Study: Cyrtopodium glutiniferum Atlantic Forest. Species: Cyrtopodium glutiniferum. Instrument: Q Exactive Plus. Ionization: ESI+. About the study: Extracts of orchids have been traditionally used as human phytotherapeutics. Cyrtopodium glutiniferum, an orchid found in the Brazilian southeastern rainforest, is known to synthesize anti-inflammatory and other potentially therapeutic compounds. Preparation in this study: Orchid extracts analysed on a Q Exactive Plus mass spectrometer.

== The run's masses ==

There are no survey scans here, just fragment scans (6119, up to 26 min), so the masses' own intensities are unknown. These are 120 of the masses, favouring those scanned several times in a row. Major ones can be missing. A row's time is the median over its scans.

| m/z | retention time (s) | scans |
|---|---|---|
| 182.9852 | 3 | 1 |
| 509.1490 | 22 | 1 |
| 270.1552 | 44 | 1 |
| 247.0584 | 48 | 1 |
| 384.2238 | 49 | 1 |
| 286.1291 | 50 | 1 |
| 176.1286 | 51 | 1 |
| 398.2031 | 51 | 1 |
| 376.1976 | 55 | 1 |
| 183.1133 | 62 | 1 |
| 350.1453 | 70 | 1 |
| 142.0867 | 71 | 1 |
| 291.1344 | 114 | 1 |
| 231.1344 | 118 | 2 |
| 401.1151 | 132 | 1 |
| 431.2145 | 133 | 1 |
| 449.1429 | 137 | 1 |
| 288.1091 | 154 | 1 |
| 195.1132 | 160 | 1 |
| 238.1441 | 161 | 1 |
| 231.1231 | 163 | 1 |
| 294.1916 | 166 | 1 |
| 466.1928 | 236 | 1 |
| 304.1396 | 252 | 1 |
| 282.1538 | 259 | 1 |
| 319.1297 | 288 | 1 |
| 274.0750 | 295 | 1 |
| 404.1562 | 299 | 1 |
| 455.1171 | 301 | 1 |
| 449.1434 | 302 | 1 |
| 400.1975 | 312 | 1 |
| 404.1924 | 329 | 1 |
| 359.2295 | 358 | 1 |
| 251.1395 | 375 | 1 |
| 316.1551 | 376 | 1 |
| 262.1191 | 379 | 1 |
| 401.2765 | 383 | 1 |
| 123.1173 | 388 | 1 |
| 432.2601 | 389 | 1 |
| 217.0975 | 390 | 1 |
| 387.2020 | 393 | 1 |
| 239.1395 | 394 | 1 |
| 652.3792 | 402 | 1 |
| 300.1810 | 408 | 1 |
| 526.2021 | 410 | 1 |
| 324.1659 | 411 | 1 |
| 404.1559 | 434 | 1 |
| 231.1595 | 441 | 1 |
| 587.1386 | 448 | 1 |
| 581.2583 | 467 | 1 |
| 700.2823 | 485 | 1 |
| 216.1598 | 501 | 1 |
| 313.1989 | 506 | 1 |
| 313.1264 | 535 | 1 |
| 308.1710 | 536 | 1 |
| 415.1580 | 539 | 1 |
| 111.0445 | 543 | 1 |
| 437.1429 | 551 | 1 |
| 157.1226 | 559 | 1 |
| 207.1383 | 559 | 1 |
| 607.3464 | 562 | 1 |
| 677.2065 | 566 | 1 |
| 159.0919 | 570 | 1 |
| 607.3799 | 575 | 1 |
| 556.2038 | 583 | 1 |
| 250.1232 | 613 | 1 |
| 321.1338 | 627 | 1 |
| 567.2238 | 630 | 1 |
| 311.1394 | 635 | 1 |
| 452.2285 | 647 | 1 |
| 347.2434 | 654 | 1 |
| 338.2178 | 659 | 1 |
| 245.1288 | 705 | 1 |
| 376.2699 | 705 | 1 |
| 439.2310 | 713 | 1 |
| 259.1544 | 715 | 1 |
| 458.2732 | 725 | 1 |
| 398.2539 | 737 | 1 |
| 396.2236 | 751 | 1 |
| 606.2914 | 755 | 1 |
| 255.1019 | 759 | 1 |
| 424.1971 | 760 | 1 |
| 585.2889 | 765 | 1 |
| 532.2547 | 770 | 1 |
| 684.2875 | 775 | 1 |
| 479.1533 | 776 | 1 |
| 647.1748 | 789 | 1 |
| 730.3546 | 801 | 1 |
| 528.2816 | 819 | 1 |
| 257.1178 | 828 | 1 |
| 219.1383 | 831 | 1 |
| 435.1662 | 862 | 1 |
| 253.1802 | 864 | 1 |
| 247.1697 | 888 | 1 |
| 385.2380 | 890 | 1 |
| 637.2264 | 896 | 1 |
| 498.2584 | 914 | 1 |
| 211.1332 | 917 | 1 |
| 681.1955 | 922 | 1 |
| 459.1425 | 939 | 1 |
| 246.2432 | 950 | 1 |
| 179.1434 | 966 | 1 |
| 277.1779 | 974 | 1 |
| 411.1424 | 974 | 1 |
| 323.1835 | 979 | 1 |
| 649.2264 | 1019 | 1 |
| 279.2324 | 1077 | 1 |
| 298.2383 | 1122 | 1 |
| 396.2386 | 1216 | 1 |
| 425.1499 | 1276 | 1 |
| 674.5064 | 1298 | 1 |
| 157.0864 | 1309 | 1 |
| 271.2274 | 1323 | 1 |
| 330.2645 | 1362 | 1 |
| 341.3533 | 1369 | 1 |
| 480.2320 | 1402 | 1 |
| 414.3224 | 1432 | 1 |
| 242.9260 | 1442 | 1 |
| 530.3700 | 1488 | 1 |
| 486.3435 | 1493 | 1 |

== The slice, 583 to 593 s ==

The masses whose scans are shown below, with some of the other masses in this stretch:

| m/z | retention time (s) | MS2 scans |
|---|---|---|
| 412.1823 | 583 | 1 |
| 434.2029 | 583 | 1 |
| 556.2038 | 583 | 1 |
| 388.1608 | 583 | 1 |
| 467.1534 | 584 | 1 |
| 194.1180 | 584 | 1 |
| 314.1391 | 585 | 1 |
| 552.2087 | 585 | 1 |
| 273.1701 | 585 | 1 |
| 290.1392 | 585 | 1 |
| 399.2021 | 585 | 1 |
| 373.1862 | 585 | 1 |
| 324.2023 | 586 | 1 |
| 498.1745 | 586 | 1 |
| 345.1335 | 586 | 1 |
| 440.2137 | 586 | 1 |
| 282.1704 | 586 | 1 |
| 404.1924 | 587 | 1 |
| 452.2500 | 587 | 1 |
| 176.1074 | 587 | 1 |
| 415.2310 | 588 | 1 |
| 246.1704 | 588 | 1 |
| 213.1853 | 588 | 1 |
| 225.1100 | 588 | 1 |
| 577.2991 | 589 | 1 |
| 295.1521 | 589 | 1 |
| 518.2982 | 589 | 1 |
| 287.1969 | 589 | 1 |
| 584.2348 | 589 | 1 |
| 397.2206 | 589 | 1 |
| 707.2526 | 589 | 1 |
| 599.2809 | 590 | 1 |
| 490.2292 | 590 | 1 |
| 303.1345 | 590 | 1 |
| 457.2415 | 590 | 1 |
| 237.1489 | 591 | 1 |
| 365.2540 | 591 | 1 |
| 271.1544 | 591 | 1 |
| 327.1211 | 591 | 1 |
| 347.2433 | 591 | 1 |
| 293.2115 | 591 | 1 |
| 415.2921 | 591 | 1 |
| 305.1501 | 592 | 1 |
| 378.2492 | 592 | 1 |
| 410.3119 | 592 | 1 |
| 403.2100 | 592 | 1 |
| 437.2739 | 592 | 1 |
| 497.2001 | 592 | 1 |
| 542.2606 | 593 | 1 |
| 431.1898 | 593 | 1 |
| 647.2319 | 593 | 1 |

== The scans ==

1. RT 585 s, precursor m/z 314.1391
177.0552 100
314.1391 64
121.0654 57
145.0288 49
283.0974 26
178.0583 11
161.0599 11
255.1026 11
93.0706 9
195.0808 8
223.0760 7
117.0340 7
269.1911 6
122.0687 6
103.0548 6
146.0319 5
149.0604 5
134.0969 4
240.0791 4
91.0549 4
Formula C18H19NO4, ion [M+H]+. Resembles feruloyltyramine (COc1cc(C=CC(=O)NCCc2ccc(O)cc2)ccc1O) but not peak for peak; possibly an isomer. Belongs to Benzenoids > Phenols.
Peak formulas, by exact mass: 91.0549 = C7H7+; 93.0706 = C7H9+; 103.0548 = C8H7+; 117.0340 = C8H5O+; 121.0654 = C8H9O+; 145.0288 = C9H5O2+; 149.0604 = C9H9O2+; 177.0552 = C10H9O3+; 314.1391 = C18H20NO4+ (precursor)

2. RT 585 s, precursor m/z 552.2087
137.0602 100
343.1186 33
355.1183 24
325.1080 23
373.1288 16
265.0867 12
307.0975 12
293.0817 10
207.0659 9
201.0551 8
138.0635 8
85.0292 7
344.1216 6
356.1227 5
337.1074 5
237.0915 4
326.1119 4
[M+NH4]+ of C26H30O12; a weak lead is Aegineoside, COc1cc(C2Oc3c(OC)cc(C=CC(=O)O)cc3C2CO)ccc1OC1OC(CO)C(O)C(O)C1O or something close to it. Likely class: 2-arylbenzofuran flavonoids.
Peak formulas, by exact mass: 85.0292 = C4H5O2+; 137.0602 = C8H9O2+; 201.0551 = C12H9O3+; 207.0659 = C11H11O4+; 237.0915 = C16H13O2+; 265.0867 = C17H13O3+; 293.0817 = C18H13O4+; 325.1080 = C19H17O5+; 343.1186 = C19H19O6+

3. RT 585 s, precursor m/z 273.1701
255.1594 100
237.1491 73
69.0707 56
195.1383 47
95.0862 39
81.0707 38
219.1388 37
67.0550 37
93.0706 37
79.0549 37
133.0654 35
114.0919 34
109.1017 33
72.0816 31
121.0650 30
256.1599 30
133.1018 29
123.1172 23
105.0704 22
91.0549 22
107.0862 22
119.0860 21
Neutral losses: H2O to 255.1594, 2 H2O to 237.1491, 3 H2O to 219.1388. Low-mass fragments fit 123.1172 C9H15+, 114.0919 C6H12NO+, 109.1017 C8H13+, 107.0862 C8H11+, 95.0862 C7H11+, 93.0706 C7H9+, 81.0707 C6H9+, 79.0549 C6H7+, 72.0816 C4H10N+, 69.0707 C5H9+, 67.0550 C5H7+.

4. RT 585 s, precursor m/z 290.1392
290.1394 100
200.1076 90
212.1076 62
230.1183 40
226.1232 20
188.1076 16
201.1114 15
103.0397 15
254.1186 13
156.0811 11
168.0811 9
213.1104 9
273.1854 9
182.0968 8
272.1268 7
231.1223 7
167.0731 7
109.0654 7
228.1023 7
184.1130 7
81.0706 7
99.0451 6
Composition C16H20NO4+; not identified further.
Peak formulas, by exact mass: 81.0706 = C6H9+; 99.0451 = C5H7O2+; 103.0397 = C4H7O3+; 109.0654 = C7H9O+; 156.0811 = C11H10N+; 168.0811 = C12H10N+; 182.0968 = C13H12N+; 184.1130 = C13H14N+; 188.1076 = C12H14NO+; 200.1076 = C13H14NO+ loss of C3H6O3; 212.1076 = C14H14NO+ loss of C2H6O3; 226.1232 = C15H16NO+ loss of CH2O2 + H2O; 228.1023 = C14H14NO2+ loss of C2H6O2; 230.1183 = C14H16NO2+ loss of C2H4O2; 254.1186 = C16H16NO2+ loss of 2 H2O; 290.1394 = C16H20NO4+ (precursor)

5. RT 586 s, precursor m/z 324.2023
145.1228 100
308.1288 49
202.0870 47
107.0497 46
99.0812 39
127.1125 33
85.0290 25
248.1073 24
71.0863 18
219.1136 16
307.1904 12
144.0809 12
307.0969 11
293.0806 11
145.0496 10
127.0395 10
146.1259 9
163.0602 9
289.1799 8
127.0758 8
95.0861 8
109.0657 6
Ion formula probably C14H30NO7+. Another ion of the same compound would help confirm this.
Peak formulas, by exact mass: 71.0863 = C5H11+; 85.0290 = C4H5O2+; 95.0861 = C7H11+; 99.0812 = C6H11O+; 107.0497 = C7H7O+; 109.0657 = C7H9O+; 127.0395 = C6H7O3+; 127.0758 = C7H11O2+; 127.1125 = C8H15O+; 144.0809 = C10H10N+; 145.0496 = C6H9O4+; 145.1228 = C8H17O2+; 163.0602 = C6H11O5+

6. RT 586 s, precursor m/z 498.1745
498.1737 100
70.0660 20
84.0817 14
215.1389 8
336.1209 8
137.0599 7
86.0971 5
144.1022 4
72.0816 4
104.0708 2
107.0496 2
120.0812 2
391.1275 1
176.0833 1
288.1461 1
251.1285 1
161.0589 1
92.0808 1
Likely formula C24H29NO9 ([M+Na]+, ion C24H29NNaO9+). Likely class: Organooxygen compounds. Another ion of the same compound would help confirm this.
Peak formulas, by exact mass: 70.0660 = C4H8N+; 72.0816 = C4H10N+; 84.0817 = C5H10N+; 86.0971 = C5H12N+; 104.0708 = C4H10NO2+; 107.0496 = C7H7O+; 120.0812 = C8H10N+; 137.0599 = C8H9O2+; 144.1022 = C7H14NO2+; 161.0589 = C8H10NaO2+; 251.1285 = C14H19O4+; 288.1461 = C13H22NO6+; 498.1737 = C24H29NNaO9+ (precursor)

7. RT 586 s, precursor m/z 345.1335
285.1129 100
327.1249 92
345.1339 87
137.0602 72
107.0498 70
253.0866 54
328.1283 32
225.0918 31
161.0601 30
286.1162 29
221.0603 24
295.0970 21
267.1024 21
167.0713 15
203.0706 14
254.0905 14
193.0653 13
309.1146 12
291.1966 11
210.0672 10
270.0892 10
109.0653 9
Likely formula C19H20O6 ([M+H]+, ion C19H21O6+).
Peak formulas, by exact mass: 107.0498 = C7H7O+; 109.0653 = C7H9O+; 137.0602 = C8H9O2+; 161.0601 = C10H9O2+; 167.0713 = C9H11O3+; 193.0653 = C14H9O+; 203.0706 = C12H11O3+; 225.0918 = C15H13O2+; 253.0866 = C16H13O3+ loss of C3H8O3; 267.1024 = C17H15O3+ loss of C2H6O3; 285.1129 = C17H17O4+ loss of C2H4O2; 309.1146 = C19H17O4+ loss of 2 H2O; 327.1249 = C19H19O5+ loss of H2O; 345.1339 = C19H21O6+ (precursor)

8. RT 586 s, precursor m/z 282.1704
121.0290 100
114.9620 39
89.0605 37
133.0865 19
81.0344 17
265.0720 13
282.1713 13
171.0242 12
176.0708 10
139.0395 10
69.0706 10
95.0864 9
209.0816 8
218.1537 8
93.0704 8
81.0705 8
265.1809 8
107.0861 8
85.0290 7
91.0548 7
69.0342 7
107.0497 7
Composition C15H24NO4+; not identified further.
Peak formulas, by exact mass: 69.0342 = C4H5O+; 69.0706 = C5H9+; 81.0344 = C5H5O+; 81.0705 = C6H9+; 85.0290 = C4H5O2+; 91.0548 = C7H7+; 93.0704 = C7H9+; 95.0864 = C7H11+; 107.0497 = C7H7O+; 107.0861 = C8H11+; 121.0290 = C7H5O2+; 139.0395 = C7H7O3+; 209.0816 = C11H13O4+ loss of C4H11N; 282.1713 = C15H24NO4+ (precursor)

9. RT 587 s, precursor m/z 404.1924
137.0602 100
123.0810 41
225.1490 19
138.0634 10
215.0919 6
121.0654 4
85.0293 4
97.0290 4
Likely formula C18H26O9 ([M+NH4]+, ion C18H30NO9+).
Peak formulas, by exact mass: 85.0293 = C4H5O2+; 97.0290 = C5H5O2+; 121.0654 = C8H9O+; 123.0810 = C8H11O+; 137.0602 = C8H9O2+; 215.0919 = C10H15O5+; 225.1490 = C13H21O3+

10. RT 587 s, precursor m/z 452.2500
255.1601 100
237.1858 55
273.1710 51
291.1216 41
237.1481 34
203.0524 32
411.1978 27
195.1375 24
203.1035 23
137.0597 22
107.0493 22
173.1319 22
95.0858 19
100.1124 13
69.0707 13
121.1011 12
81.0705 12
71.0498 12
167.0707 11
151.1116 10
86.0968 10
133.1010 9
Likely formula C20H34O10 ([M+NH4]+, ion C20H38NO10+).
Peak formulas, by exact mass: 69.0707 = C5H9+; 71.0498 = C4H7O+; 81.0705 = C6H9+; 95.0858 = C7H11+; 107.0493 = C7H7O+; 121.1011 = C9H13+; 133.1010 = C10H13+; 137.0597 = C8H9O2+; 151.1116 = C10H15O+; 167.0707 = C9H11O3+; 237.1858 = C15H25O2+; 255.1601 = C14H23O4+; 273.1710 = C14H25O5+

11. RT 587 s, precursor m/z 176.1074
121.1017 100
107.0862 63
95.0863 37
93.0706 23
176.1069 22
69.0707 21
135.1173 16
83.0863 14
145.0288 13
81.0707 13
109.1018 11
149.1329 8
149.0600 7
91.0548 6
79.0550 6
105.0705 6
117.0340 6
Composition C11H14NO+; not identified further.
Peak formulas, by exact mass: 69.0707 = C5H9+; 79.0550 = C6H7+ loss of C5H7NO; 81.0707 = C6H9+ loss of C5H5NO; 83.0863 = C6H11+ loss of C5H3NO; 91.0548 = C7H7+ loss of C4H7NO; 93.0706 = C7H9+ loss of C4H5NO; 95.0863 = C7H11+ loss of C4H3NO; 105.0705 = C8H9+ loss of C3H5NO; 107.0862 = C8H11+ loss of C3H3NO; 109.1018 = C8H13+ loss of C3HNO; 117.0340 = C8H5O+ loss of C3H9N; 121.1017 = C9H13+ loss of C2HNO; 176.1069 = C11H14NO+ (precursor)

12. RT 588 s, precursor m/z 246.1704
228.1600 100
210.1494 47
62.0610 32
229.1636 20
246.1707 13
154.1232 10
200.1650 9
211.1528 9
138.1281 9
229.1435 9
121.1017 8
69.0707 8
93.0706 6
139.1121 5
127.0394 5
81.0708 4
Composition C12H24NO4+; not identified further.
Peak formulas, by exact mass: 62.0610 = C2H8NO+; 69.0707 = C5H9+; 81.0708 = C6H9+; 93.0706 = C7H9+; 121.1017 = C9H13+; 127.0394 = C6H7O3+; 138.1281 = C9H16N+; 139.1121 = C9H15O+; 154.1232 = C9H16NO+ loss of C3H8O3; 200.1650 = C11H22NO2+ loss of CH2O2; 210.1494 = C12H20NO2+ loss of 2 H2O; 228.1600 = C12H22NO3+ loss of H2O; 246.1707 = C12H24NO4+ (precursor)

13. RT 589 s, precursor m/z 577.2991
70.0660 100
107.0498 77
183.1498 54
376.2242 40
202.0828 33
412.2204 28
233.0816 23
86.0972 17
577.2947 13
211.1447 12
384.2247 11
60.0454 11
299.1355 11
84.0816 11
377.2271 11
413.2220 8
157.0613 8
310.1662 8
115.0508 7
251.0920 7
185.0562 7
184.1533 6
Likely formula C27H40N6O8 ([M+H]+, ion C27H41N6O8+). Likely class: Polypeptides.
Peak formulas, by exact mass: 60.0454 = C2H6NO+; 70.0660 = C4H8N+; 84.0816 = C5H10N+; 86.0972 = C5H12N+; 107.0498 = C7H7O+; 115.0508 = C4H7N2O2+; 157.0613 = C6H9N2O3+; 183.1498 = C10H19N2O+; 185.0562 = C7H9N2O4+; 202.0828 = C7H12N3O4+; 211.1447 = C11H19N2O2+; 233.0816 = C13H13O4+; 251.0920 = C13H15O5+; 310.1662 = C16H24NO5+; 412.2204 = C18H30N5O6+; 577.2947 = C27H41N6O8+ (precursor)
Ranked candidates for C27H40N6O8 [M+H]+: CCC(C)C(NC(=O)C1CCCN1C(=O)C(CC(N)=O)NC(=O)C(N)CO)C(=O)NC(Cc1ccccc1)C(=O)O (in silico) 0.10; not listed 0.90

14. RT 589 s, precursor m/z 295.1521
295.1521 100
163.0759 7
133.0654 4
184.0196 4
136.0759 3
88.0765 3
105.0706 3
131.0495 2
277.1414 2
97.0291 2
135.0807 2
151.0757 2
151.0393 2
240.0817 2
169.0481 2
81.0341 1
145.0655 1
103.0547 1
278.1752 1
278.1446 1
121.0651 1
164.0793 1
Composition C14H24NaO5+; not identified further. Another ion of the same compound would help confirm this.
Peak formulas, by exact mass: 81.0341 = C5H5O+; 97.0291 = C5H5O2+; 103.0547 = C8H7+; 105.0706 = C8H9+; 121.0651 = C8H9O+; 131.0495 = C9H7O+; 133.0654 = C9H9O+; 135.0807 = C9H11O+; 145.0655 = C10H9O+; 151.0393 = C8H7O3+; 151.0757 = C9H11O2+; 169.0481 = C6H10NaO4+; 295.1521 = C14H24NaO5+ (precursor)

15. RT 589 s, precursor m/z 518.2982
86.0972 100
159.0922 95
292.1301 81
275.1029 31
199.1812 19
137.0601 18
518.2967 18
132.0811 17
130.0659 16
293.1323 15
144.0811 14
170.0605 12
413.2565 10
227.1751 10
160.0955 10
Likely formula C26H39N5O6 ([M+H]+, ion C26H40N5O6+).
Peak formulas, by exact mass: 86.0972 = C5H12N+; 130.0659 = C9H8N+; 132.0811 = C9H10N+; 137.0601 = C8H9O2+; 144.0811 = C10H10N+; 159.0922 = C10H11N2+; 170.0605 = C11H8NO+; 199.1812 = C11H23N2O+; 275.1029 = C12H13N5O3+•; 292.1301 = C14H18N3O4+; 413.2565 = C23H33N4O3+; 518.2967 = C26H40N5O6+ (precursor)

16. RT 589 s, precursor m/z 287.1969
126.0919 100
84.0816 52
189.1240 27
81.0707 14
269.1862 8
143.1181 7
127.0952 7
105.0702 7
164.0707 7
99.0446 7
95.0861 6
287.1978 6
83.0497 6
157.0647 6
Composition C14H27N2O4+; not identified further. Likely class: Carboxylic acids and derivatives.
Peak formulas, by exact mass: 81.0707 = C6H9+; 83.0497 = C5H7O+; 84.0816 = C5H10N+; 95.0861 = C7H11+; 99.0446 = C5H7O2+; 105.0702 = C8H9+; 126.0919 = C7H12NO+; 143.1181 = C7H15N2O+; 157.0647 = C11H9O+; 189.1240 = C8H17N2O3+ loss of C6H10O; 287.1978 = C14H27N2O4+ (precursor)

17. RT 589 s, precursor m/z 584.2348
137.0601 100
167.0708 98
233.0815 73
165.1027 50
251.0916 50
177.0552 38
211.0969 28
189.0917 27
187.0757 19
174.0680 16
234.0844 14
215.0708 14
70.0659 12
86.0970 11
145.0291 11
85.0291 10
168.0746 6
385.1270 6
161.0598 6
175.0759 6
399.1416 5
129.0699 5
[M+NH4]+ of C27H34O13; a weak lead is COc1cc(CC2C(=O)OCC2C(O)c2cc(OC)c(OC3OC(CO)C(O)C(O)C3O)c(OC)c2)ccc1O or something close to it.
Peak formulas, by exact mass: 85.0291 = C4H5O2+; 129.0699 = C10H9+; 137.0601 = C8H9O2+; 145.0291 = C9H5O2+; 161.0598 = C10H9O2+; 167.0708 = C9H11O3+; 174.0680 = C11H10O2+•; 175.0759 = C11H11O2+; 177.0552 = C10H9O3+; 187.0757 = C12H11O2+; 189.0917 = C12H13O2+; 211.0969 = C11H15O4+; 215.0708 = C13H11O3+; 233.0815 = C13H13O4+

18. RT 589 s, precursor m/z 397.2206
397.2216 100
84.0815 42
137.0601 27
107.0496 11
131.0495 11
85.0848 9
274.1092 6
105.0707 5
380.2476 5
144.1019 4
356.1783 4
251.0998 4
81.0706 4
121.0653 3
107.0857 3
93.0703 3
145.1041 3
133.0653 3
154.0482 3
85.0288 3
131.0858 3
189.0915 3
Low-mass fragments fit 131.0858 C10H11+, 131.0495 C9H7O+, 121.0653 C8H9O+, 107.0857 C8H11+, 107.0496 C7H7O+, 105.0707 C8H9+, 93.0703 C7H9+, 85.0288 C4H5O2+, 84.0815 C5H10N+, 81.0706 C6H9+.

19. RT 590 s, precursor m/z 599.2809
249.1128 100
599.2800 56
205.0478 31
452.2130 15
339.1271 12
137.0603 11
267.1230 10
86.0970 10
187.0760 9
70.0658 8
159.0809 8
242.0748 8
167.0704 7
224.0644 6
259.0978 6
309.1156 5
Comes out with scan 13, and the two masses fit one molecule, C27H40N6O8, as [M+H]+ there and [M+Na]+ here. The ion is then C27H40N6NaO8+.
Peak formulas, by exact mass: 70.0658 = C4H8N+; 86.0970 = C5H12N+; 137.0603 = C8H9O2+; 159.0809 = C11H11O+; 167.0704 = C9H11O3+; 187.0760 = C12H11O2+; 267.1230 = C13H16N4NaO+; 339.1271 = C9H19N6O8+; 452.2130 = C18H31N5NaO7+; 599.2800 = C27H40N6NaO8+ (precursor)

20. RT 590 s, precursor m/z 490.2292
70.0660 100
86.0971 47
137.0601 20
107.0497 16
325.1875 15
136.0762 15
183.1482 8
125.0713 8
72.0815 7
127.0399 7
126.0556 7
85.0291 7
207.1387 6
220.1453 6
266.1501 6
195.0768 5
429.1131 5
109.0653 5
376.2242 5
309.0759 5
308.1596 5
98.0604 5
Composition C22H36NO11+; not identified further. This scan alone may not settle the call.
Peak formulas, by exact mass: 85.0291 = C4H5O2+; 107.0497 = C7H7O+; 109.0653 = C7H9O+; 127.0399 = C6H7O3+; 137.0601 = C8H9O2+; 207.1387 = C13H19O2+; 325.1875 = C14H29O8+

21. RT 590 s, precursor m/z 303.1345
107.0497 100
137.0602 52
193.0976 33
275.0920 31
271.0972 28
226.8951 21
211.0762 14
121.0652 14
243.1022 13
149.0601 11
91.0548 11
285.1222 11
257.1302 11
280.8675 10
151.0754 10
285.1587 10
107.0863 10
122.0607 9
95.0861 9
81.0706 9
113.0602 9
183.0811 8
Composition C16H19N2O4+; not identified further.
Peak formulas, by exact mass: 81.0706 = C6H9+; 91.0548 = C7H7+; 95.0861 = C7H11+; 107.0497 = C7H7O+; 107.0863 = C8H11+; 113.0602 = C6H9O2+; 121.0652 = C8H9O+; 122.0607 = C7H8NO+; 137.0602 = C8H9O2+; 149.0601 = C9H9O2+; 151.0754 = C9H11O2+; 183.0811 = C13H11O+; 193.0976 = C10H13N2O2+; 211.0762 = C14H11O2+ loss of C2H8N2O2; 243.1022 = C15H15O3+ loss of CH4N2O; 257.1302 = C15H17N2O2+ loss of CH2O2

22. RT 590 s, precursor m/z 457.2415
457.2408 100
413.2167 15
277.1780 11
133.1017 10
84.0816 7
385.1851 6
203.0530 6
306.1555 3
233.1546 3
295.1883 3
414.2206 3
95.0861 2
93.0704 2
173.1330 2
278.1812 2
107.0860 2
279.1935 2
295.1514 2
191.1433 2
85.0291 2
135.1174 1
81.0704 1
Neutral losses: C6H10O5 to 295.1883, C6H12O6 to 277.1780. Low-mass fragments fit 173.1330 C13H17+, 135.1174 C10H15+, 133.1017 C10H13+, 107.0860 C8H11+, 95.0861 C7H11+, 93.0704 C7H9+, 85.0291 C4H5O2+, 84.0816 C5H10N+, 81.0704 C6H9+.

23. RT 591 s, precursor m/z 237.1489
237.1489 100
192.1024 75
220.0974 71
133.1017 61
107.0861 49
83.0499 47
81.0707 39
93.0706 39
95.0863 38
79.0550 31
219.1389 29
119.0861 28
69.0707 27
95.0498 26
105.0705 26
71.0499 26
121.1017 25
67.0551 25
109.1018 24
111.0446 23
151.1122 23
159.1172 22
Composition C14H21O3+; not identified further.
Peak formulas, by exact mass: 67.0551 = C5H7+; 69.0707 = C5H9+; 71.0499 = C4H7O+; 79.0550 = C6H7+; 81.0707 = C6H9+; 83.0499 = C5H7O+; 93.0706 = C7H9+; 95.0498 = C6H7O+; 95.0863 = C7H11+; 105.0705 = C8H9+; 107.0861 = C8H11+; 109.1018 = C8H13+; 111.0446 = C6H7O2+; 119.0861 = C9H11+; 121.1017 = C9H13+; 133.1017 = C10H13+; 151.1122 = C10H15O+ loss of C4H6O2; 159.1172 = C12H15+ loss of C2H6O3; 219.1389 = C14H19O2+ loss of H2O; 237.1489 = C14H21O3+ (precursor)

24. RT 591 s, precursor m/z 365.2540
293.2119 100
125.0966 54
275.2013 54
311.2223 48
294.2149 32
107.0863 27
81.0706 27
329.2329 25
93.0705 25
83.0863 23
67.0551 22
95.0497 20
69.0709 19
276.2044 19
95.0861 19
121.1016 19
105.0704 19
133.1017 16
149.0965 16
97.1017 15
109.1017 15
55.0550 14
Composition C18H37O7+; not identified further. Likely class: Fatty Acyls.
Peak formulas, by exact mass: 55.0550 = C4H7+; 67.0551 = C5H7+; 69.0709 = C5H9+; 81.0706 = C6H9+; 83.0863 = C6H11+; 93.0705 = C7H9+; 95.0497 = C6H7O+; 95.0861 = C7H11+; 97.1017 = C7H13+; 105.0704 = C8H9+; 107.0863 = C8H11+; 109.1017 = C8H13+; 121.1016 = C9H13+; 125.0966 = C8H13O+; 133.1017 = C10H13+; 149.0965 = C10H13O+; 275.2013 = C18H27O2+; 293.2119 = C18H29O3+

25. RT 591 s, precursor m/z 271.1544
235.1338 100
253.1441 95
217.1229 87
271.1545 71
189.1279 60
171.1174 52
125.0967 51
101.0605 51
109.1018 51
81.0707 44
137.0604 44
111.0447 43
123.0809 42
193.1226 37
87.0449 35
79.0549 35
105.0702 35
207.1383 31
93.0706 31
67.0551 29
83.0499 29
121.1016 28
Level 4: C14H22O5 | [M+H]+.
Peak formulas, by exact mass: 67.0551 = C5H7+; 79.0549 = C6H7+; 81.0707 = C6H9+; 83.0499 = C5H7O+; 87.0449 = C4H7O2+; 93.0706 = C7H9+; 101.0605 = C5H9O2+; 105.0702 = C8H9+; 109.1018 = C8H13+; 111.0447 = C6H7O2+; 121.1016 = C9H13+; 123.0809 = C8H11O+; 125.0967 = C8H13O+; 137.0604 = C8H9O2+; 171.1174 = C13H15+; 189.1279 = C13H17O+; 193.1226 = C12H17O2+ loss of C2H6O3; 207.1383 = C13H19O2+ loss of CH2O2 + H2O; 217.1229 = C14H17O2+ loss of 3 H2O; 235.1338 = C14H19O3+ loss of 2 H2O; 253.1441 = C14H21O4+ loss of H2O; 271.1545 = C14H23O5+ (precursor)

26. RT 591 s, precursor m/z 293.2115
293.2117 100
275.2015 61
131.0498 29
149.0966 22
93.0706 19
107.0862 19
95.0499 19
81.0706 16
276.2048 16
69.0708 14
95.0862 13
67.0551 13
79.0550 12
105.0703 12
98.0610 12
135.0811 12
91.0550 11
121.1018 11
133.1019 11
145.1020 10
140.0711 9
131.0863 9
Composition C18H29O3+; not identified further.
Peak formulas, by exact mass: 67.0551 = C5H7+; 69.0708 = C5H9+; 79.0550 = C6H7+; 81.0706 = C6H9+; 91.0550 = C7H7+; 93.0706 = C7H9+; 95.0499 = C6H7O+; 95.0862 = C7H11+; 105.0703 = C8H9+; 107.0862 = C8H11+; 121.1018 = C9H13+; 131.0498 = C9H7O+; 131.0863 = C10H11+; 133.1019 = C10H13+; 135.0811 = C9H11O+; 145.1020 = C11H13+; 149.0966 = C10H13O+; 275.2015 = C18H27O2+ loss of H2O; 293.2117 = C18H29O3+ (precursor)

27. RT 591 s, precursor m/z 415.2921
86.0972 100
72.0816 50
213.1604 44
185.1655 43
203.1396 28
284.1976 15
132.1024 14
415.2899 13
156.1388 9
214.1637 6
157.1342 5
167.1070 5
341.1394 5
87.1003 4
Likely formula C20H38N4O5 ([M+H]+, ion C20H39N4O5+). Likely class: Polypeptides.
Peak formulas, by exact mass: 72.0816 = C4H10N+; 86.0972 = C5H12N+; 132.1024 = C6H14NO2+; 156.1388 = C9H18NO+; 157.1342 = C8H17N2O+; 167.1070 = C10H15O2+; 185.1655 = C10H21N2O+; 203.1396 = C9H19N2O3+; 213.1604 = C11H21N2O2+; 284.1976 = C14H26N3O3+; 415.2899 = C20H39N4O5+ (precursor)

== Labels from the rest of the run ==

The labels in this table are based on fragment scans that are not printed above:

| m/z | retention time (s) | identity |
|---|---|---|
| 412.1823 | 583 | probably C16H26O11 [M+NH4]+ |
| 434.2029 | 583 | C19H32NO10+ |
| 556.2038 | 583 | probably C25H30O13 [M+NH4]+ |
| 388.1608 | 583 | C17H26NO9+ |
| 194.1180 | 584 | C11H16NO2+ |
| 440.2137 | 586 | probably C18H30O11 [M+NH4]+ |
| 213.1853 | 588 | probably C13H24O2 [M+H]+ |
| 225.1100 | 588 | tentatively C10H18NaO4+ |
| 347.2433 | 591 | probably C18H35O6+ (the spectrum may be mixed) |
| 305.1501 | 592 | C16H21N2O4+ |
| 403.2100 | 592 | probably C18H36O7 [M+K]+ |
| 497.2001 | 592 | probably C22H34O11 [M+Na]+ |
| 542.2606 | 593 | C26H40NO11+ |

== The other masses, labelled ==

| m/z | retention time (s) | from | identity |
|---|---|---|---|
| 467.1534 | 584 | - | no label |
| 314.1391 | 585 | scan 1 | tentatively feruloyltyramine or an isomer, C18H19NO4 [M+H]+ |
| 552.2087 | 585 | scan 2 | tentatively Aegineoside or an isomer, C26H30O12 [M+NH4]+ |
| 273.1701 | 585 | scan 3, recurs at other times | no label (perhaps background, or a peak's tail) |
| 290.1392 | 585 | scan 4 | C16H20NO4+ |
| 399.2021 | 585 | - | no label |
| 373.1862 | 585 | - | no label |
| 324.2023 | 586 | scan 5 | tentatively C14H30NO7+ |
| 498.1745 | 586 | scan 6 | probably C24H29NO9 [M+Na]+ |
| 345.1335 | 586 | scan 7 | probably C19H20O6 [M+H]+ |
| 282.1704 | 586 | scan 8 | C15H24NO4+ |
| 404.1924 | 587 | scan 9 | probably C18H26O9 [M+NH4]+ |
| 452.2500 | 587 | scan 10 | probably C20H34O10 [M+NH4]+ |
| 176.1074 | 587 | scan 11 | C11H14NO+ |
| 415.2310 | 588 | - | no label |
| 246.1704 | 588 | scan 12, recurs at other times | C12H24NO4+ (perhaps background, or a peak's tail) |
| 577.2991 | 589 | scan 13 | probably C27H40N6O8 [M+H]+ |
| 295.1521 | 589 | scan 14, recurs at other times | probably C14H24NaO5+ (perhaps background, or a peak's tail) |
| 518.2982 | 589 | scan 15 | probably C26H39N5O6 [M+H]+ |
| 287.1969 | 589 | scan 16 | C14H27N2O4+ |
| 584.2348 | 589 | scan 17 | tentatively COc1cc(CC2C(=O)OCC2C(O)c2cc(OC)c(OC3OC(CO)C(O)C(O)C3O)c(OC)c2)ccc1O or an isomer, C27H34O13 [M+NH4]+ |
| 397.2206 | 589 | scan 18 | no label |
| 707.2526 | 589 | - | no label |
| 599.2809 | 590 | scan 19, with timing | probably [M+Na]+ of the molecule that gives 577.2991 (C27H40N6O8) |
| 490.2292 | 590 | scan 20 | probably C22H36NO11+ |
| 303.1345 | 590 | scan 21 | C16H19N2O4+ |
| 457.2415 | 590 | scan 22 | no label |
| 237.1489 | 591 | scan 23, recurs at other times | C14H21O3+ (perhaps background, or a peak's tail) |
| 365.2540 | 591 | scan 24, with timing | probably [M+H]+ of the molecule that gives 403.2100 (C18H36O7) |
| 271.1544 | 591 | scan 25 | probably C14H22O5 [M+H]+ |
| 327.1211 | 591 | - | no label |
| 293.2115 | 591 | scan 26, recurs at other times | C18H29O3+ (perhaps background, or a peak's tail) |
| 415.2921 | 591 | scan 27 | probably C20H38N4O5 [M+H]+ |
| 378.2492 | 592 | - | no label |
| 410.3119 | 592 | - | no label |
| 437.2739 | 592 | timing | probably [M+Na]+ of the molecule that gives 415.2921 (C20H38N4O5) |
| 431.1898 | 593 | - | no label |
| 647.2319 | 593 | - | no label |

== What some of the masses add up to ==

- At 589 s, 2 masses probably come from one molecule, C27H40N6O8: 577.2991 [M+H]+ and 599.2809 [M+Na]+.
- At 591 s, 2 masses probably come from one molecule, C20H38N4O5: 415.2921 [M+H]+ and 437.2739 [M+Na]+.
- At 592 s, 2 masses probably come from one molecule, C18H36O7: 403.2100 [M+K]+ and 365.2540 [M+H]+.